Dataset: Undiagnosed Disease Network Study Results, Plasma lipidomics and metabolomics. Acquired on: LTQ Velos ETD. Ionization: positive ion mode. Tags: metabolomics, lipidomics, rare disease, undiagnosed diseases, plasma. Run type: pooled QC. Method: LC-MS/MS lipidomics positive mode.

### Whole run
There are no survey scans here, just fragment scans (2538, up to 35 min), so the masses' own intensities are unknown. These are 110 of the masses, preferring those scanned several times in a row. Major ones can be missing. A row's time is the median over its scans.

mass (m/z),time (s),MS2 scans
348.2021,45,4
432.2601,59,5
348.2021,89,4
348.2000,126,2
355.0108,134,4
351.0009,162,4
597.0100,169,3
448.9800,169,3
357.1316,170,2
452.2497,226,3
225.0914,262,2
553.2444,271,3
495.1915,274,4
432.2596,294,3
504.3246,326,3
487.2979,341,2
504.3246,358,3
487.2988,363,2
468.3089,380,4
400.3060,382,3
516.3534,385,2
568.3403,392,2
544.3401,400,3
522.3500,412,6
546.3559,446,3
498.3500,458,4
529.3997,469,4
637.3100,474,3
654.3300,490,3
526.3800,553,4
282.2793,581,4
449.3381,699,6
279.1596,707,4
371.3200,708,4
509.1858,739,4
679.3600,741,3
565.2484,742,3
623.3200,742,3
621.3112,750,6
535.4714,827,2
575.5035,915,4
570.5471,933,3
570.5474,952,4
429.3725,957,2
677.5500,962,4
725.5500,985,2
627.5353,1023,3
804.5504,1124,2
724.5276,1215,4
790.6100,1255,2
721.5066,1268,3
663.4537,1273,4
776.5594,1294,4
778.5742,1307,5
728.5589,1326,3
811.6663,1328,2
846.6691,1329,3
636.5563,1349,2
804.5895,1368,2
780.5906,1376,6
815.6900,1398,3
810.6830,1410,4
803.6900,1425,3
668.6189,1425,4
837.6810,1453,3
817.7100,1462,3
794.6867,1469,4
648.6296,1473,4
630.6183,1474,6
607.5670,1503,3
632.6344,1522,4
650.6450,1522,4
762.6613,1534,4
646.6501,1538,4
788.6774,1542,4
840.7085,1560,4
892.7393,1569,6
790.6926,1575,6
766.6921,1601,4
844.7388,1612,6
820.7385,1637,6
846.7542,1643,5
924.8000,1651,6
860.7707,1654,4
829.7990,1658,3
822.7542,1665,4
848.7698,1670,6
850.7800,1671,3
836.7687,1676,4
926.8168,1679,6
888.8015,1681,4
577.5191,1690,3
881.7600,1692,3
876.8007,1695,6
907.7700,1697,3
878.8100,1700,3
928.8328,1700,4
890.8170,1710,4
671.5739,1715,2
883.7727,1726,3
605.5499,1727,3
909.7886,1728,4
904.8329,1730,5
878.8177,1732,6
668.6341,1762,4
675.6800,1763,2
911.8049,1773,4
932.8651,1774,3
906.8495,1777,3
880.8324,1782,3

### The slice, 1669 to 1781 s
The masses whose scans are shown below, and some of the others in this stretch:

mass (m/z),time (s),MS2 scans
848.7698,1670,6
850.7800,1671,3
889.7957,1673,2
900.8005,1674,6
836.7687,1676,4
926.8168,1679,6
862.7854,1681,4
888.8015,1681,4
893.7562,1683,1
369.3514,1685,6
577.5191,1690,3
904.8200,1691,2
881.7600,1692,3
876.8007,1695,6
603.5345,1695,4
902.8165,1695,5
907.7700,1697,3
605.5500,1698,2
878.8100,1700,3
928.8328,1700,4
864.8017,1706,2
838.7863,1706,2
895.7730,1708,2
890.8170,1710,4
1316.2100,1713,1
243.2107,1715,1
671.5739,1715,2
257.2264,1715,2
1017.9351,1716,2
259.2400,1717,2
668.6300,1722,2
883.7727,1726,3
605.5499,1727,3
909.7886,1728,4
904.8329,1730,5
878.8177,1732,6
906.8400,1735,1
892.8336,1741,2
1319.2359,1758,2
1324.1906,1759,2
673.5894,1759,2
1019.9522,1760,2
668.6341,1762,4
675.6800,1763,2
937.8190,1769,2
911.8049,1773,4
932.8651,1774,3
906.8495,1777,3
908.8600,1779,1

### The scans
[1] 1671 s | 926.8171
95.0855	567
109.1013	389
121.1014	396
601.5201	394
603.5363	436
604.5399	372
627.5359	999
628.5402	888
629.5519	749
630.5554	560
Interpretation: Lipid: TG 56:5 (C59H104O6, [M+NH4]+).
Annotated peaks:
95.0855: C7H11+
109.1013: C8H13+
121.1014: C9H13+
601.5201: C39H69O4+
603.5363: C39H71O4+
627.5359: C41H71O4+
628.5402: C41H72O4+•
629.5519: C41H73O4+

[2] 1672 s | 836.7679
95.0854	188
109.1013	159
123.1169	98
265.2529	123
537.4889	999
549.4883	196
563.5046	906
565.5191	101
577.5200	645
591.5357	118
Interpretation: Lipid: TG 49:1 (C52H98O6, [M+NH4]+).
Annotated peaks:
95.0854: C7H11+
109.1013: C8H13+
123.1169: C9H15+
265.2529: C18H33O+
537.4889: C34H65O4+
549.4883: C35H65O4+
563.5046: C36H67O4+
565.5191: C36H69O4+
577.5200: C37H69O4+
591.5357: C38H71O4+

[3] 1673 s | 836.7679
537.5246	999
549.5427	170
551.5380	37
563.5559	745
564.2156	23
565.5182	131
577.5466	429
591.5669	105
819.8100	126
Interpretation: Best ion formula, uncertain: C52H102NO6+. This scan alone may not settle the call.
Annotated peaks:
537.5246: C35H69O3+
565.5182: C36H69O4+

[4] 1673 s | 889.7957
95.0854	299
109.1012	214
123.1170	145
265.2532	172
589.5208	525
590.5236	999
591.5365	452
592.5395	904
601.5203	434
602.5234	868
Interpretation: The ion is C55H105N2O6+. This ion alone may not settle the call.
Annotated peaks:
95.0854: C7H11+
109.1012: C8H13+
123.1170: C9H15+
265.2532: C18H33O+
589.5208: C38H69O4+
591.5365: C38H71O4+
601.5203: C39H69O4+

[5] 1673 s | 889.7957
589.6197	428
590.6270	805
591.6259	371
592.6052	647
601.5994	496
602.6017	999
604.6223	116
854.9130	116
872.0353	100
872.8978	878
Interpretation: Best ion formula, uncertain: C55H105N2O6+. This ion alone may not settle the call.

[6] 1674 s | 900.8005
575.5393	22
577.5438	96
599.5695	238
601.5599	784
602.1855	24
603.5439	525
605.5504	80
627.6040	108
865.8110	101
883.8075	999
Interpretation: Best ion formula, uncertain: C57H106NO6+.

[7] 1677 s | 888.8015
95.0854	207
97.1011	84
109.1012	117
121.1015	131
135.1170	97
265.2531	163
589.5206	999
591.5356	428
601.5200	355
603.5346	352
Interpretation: Lipid: TG 53:3 (C56H102O6, [M+NH4]+). Sum composition; the individual chains are not resolved.
Annotated peaks:
95.0854: C7H11+
97.1011: C7H13+
109.1012: C8H13+
121.1015: C9H13+
135.1170: C10H15+
265.2531: C18H33O+
589.5206: C38H69O4+
591.5356: C38H71O4+
601.5200: C39H69O4+
603.5346: C39H71O4+

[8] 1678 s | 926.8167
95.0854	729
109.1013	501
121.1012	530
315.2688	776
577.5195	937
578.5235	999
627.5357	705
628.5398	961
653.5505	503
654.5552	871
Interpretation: Lipid: TG 56:5 (C59H104O6, [M+NH4]+).
Annotated peaks:
95.0854: C7H11+
109.1013: C8H13+
121.1012: C9H13+
315.2688: C22H35O+
577.5195: C37H69O4+
627.5357: C41H71O4+
653.5505: C43H73O4+

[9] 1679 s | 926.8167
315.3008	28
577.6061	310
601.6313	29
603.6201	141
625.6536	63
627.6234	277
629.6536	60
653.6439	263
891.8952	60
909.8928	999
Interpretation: Best ion formula, uncertain: C59H108NO6+. Some main peaks are unassigned, so the spectrum may be mixed.

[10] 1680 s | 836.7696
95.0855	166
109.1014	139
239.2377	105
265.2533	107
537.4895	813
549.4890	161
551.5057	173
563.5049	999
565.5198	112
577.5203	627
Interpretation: [M+NH4]+ of TG 49:1, C52H98O6 (rule-based lipid annotation).
Annotated peaks:
95.0855: C7H11+
109.1014: C8H13+
239.2377: C16H31O+
265.2533: C18H33O+
537.4895: C34H65O4+
549.4890: C35H65O4+
551.5057: C35H67O4+
563.5049: C36H67O4+
565.5198: C36H69O4+
577.5203: C37H69O4+

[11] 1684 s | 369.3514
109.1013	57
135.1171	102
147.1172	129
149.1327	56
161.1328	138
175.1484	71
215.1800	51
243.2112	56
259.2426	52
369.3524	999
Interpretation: The ion is C27H45+. Class: Steroids and steroid derivatives.
Annotated peaks:
109.1013: C8H13+
135.1171: C10H15+
147.1172: C11H15+
149.1327: C11H17+
161.1328: C12H17+
175.1484: C13H19+
215.1800: C16H23+
243.2112: C18H27+
259.2426: C19H31+
369.3524: C27H45+ (precursor)

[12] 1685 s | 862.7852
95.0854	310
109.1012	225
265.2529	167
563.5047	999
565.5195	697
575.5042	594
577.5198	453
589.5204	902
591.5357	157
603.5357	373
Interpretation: Level 3: TG 51:2 | C54H100O6 | [M+NH4]+.
Annotated peaks:
95.0854: C7H11+
109.1012: C8H13+
265.2529: C18H33O+
563.5047: C36H67O4+
565.5195: C36H69O4+
575.5042: C37H67O4+
577.5198: C37H69O4+
589.5204: C38H69O4+
591.5357: C38H71O4+
603.5357: C39H71O4+

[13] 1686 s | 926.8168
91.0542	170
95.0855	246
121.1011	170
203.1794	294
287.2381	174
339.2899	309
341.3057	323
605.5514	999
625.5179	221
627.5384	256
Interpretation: [M+NH4]+ of TG 56:5, C59H104O6 (rule-based lipid annotation). Only the total of carbons and double bonds is known.
Annotated peaks:
91.0542: C7H7+
95.0855: C7H11+
121.1011: C9H13+
203.1794: C15H23+
287.2381: C20H31O+
339.2899: C21H39O3+
341.3057: C21H41O3+
605.5514: C39H73O4+
625.5179: C41H69O4+
627.5384: C41H71O4+

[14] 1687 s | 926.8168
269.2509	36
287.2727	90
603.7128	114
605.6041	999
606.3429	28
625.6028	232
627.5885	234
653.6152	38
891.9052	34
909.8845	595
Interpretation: The ion is C59H108NO6+. Class: Glycerolipids.
Annotated peaks:
287.2727: C21H35+
605.6041: C44H77+

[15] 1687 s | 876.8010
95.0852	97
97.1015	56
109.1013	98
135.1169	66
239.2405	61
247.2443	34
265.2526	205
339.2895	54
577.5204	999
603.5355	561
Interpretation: Lipid: TG 52:2 (C55H102O6, [M+NH4]+).
Annotated peaks:
95.0852: C7H11+
97.1015: C7H13+
109.1013: C8H13+
135.1169: C10H15+
265.2526: C18H33O+
339.2895: C21H39O3+
577.5204: C37H69O4+
603.5355: C39H71O4+

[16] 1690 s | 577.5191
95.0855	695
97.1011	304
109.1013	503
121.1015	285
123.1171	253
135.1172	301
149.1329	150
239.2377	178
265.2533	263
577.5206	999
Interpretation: The ion is C37H69O4+. Class: Glycerolipids.
Annotated peaks:
95.0855: C7H11+
97.1011: C7H13+
109.1013: C8H13+
121.1015: C9H13+
123.1171: C9H15+
135.1172: C10H15+
149.1329: C11H17+
239.2377: C16H31O+
265.2533: C18H33O+
577.5206: C37H69O4+ (precursor)

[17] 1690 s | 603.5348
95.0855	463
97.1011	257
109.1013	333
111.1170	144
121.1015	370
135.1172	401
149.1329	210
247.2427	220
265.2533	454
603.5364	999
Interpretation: The ion is C39H71O4+. Class: Glycerolipids.
Annotated peaks:
95.0855: C7H11+
97.1011: C7H13+
109.1013: C8H13+
111.1170: C8H15+
121.1015: C9H13+
135.1172: C10H15+
149.1329: C11H17+
247.2427: C18H31+
265.2533: C18H33O+
603.5364: C39H71O4+ (precursor)

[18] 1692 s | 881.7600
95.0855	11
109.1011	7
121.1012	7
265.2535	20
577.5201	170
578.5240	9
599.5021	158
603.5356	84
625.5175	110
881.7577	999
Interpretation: Likely formula C55H102O6 ([M+Na]+, ion C55H102NaO6+). Class: Glycerolipids.
Annotated peaks:
95.0855: C7H11+
109.1011: C8H13+
121.1012: C9H13+
265.2535: C18H33O+
625.5175: C39H70NaO4+
881.7577: C55H102NaO6+ (precursor)

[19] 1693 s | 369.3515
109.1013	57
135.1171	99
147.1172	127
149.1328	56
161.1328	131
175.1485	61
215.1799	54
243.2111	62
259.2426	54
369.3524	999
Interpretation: The ion is C27H45+. Class: Steroids and steroid derivatives.
Annotated peaks:
109.1013: C8H13+
135.1171: C10H15+
147.1172: C11H15+
149.1328: C11H17+
161.1328: C12H17+
175.1485: C13H19+
215.1799: C16H23+
243.2111: C18H27+
259.2426: C19H31+
369.3524: C27H45+ (precursor)

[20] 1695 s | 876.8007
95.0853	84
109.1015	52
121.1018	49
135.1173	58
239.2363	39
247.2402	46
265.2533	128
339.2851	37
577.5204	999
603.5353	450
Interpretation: triacylglycerol; TG 52:2; C55H102O6; [M+NH4]+.
Annotated peaks:
95.0853: C7H11+
109.1015: C8H13+
121.1018: C9H13+
135.1173: C10H15+
265.2533: C18H33O+
577.5204: C37H69O4+
603.5353: C39H71O4+

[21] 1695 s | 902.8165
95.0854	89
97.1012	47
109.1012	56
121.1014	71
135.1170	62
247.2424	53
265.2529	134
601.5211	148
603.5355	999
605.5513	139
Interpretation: Lipid: TG 54:3 (C57H104O6, [M+NH4]+).
Annotated peaks:
95.0854: C7H11+
97.1012: C7H13+
109.1012: C8H13+
121.1014: C9H13+
135.1170: C10H15+
247.2424: C18H31+
265.2529: C18H33O+
601.5211: C39H69O4+
603.5355: C39H71O4+
605.5513: C39H73O4+

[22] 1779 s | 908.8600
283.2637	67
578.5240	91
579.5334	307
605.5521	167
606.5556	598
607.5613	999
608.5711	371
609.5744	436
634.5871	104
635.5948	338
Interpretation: Level 3: TG 54:0 | C57H110O6 | [M+NH4]+.
Annotated peaks:
283.2637: C18H35O2+
579.5334: C37H71O4+

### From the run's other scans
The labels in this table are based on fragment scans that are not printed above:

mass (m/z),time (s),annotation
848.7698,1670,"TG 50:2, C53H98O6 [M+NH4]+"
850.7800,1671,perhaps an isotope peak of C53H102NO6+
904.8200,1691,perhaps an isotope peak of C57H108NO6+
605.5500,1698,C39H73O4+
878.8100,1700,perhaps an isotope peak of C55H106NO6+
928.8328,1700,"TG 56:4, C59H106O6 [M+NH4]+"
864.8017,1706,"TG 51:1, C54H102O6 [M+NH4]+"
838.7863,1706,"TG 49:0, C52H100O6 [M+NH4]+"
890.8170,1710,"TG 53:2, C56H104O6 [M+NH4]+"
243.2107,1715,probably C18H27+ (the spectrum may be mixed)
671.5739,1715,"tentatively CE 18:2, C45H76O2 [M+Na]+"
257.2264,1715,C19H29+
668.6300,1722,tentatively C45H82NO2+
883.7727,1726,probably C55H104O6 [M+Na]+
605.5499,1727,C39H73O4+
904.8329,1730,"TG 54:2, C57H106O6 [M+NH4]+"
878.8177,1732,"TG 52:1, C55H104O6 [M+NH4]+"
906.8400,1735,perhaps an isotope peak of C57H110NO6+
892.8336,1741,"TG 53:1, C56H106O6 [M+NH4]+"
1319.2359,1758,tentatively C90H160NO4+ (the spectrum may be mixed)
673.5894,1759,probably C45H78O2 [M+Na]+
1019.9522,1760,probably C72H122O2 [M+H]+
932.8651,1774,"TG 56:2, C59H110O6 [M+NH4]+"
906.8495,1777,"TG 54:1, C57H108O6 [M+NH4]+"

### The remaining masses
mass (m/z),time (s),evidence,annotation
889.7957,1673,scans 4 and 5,probably C55H105N2O6+
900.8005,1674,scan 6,tentatively C57H106NO6+
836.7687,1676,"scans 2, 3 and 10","TG 49:1, C52H98O6 [M+NH4]+"
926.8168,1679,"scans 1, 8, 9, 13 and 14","TG 56:5, C59H104O6 [M+NH4]+"
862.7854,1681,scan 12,"TG 51:2, C54H100O6 [M+NH4]+"
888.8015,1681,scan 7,"TG 53:3, C56H102O6 [M+NH4]+"
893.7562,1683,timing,probably [M+Na]+ of the molecule that gives 888.8015 (TG 53:3)
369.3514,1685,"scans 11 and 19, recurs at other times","C27H45+ (perhaps background, or a peak's tail)"
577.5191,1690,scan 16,C37H69O4+
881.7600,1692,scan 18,probably C55H102O6 [M+Na]+
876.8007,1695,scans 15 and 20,"TG 52:2, C55H102O6 [M+NH4]+"
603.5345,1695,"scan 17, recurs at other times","C39H71O4+ (perhaps background, or a peak's tail)"
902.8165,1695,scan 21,"TG 54:3, C57H104O6 [M+NH4]+"
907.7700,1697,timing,probably [M+Na]+ of the molecule that gives 902.8165 (TG 54:3)
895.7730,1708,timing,probably [M+Na]+ of the molecule that gives 890.8170 (TG 53:2)
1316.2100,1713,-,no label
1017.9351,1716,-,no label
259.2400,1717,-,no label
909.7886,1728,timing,probably [M+Na]+ of the molecule that gives 904.8329 (TG 54:2)
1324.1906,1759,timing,probably [2M+Na]+ of the molecule that gives 673.5894 (C45H78O2)
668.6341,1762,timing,probably [M+NH4]+ of the molecule that gives 673.5894 (C45H78O2)
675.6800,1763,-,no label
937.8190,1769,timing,probably [M+Na]+ of the molecule that gives 932.8651 (TG 56:2)
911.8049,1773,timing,probably [M+Na]+ of the molecule that gives 906.8495 (TG 54:1)
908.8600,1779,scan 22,"TG 54:0, C57H110O6 [M+NH4]+"

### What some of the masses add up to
- At 1681 s, 2 masses probably come from one molecule, TG 53:3 (C56H102O6): 888.8015 [M+NH4]+ and 893.7562 [M+Na]+.
- At 1695 s, 2 masses probably come from one molecule, TG 54:3 (C57H104O6): 902.8165 [M+NH4]+ and 907.7700 [M+Na]+.
- At 1710 s, 2 masses probably come from one molecule, TG 53:2 (C56H104O6): 890.8170 [M+NH4]+ and 895.7730 [M+Na]+.
- At 1730 s, 2 masses probably come from one molecule, TG 54:2 (C57H106O6): 904.8329 [M+NH4]+ and 909.7886 [M+Na]+.
- At 1759 s, 3 masses probably come from one molecule, C45H78O2: 673.5894 [M+Na]+, 668.6341 [M+NH4]+ and 1324.1906 [2M+Na]+.
- At 1774 s, 2 masses probably come from one molecule, TG 56:2 (C59H110O6): 932.8651 [M+NH4]+ and 937.8190 [M+Na]+.
- At 1777 s, 2 masses probably come from one molecule, TG 54:1 (C57H108O6): 906.8495 [M+NH4]+ and 911.8049 [M+Na]+.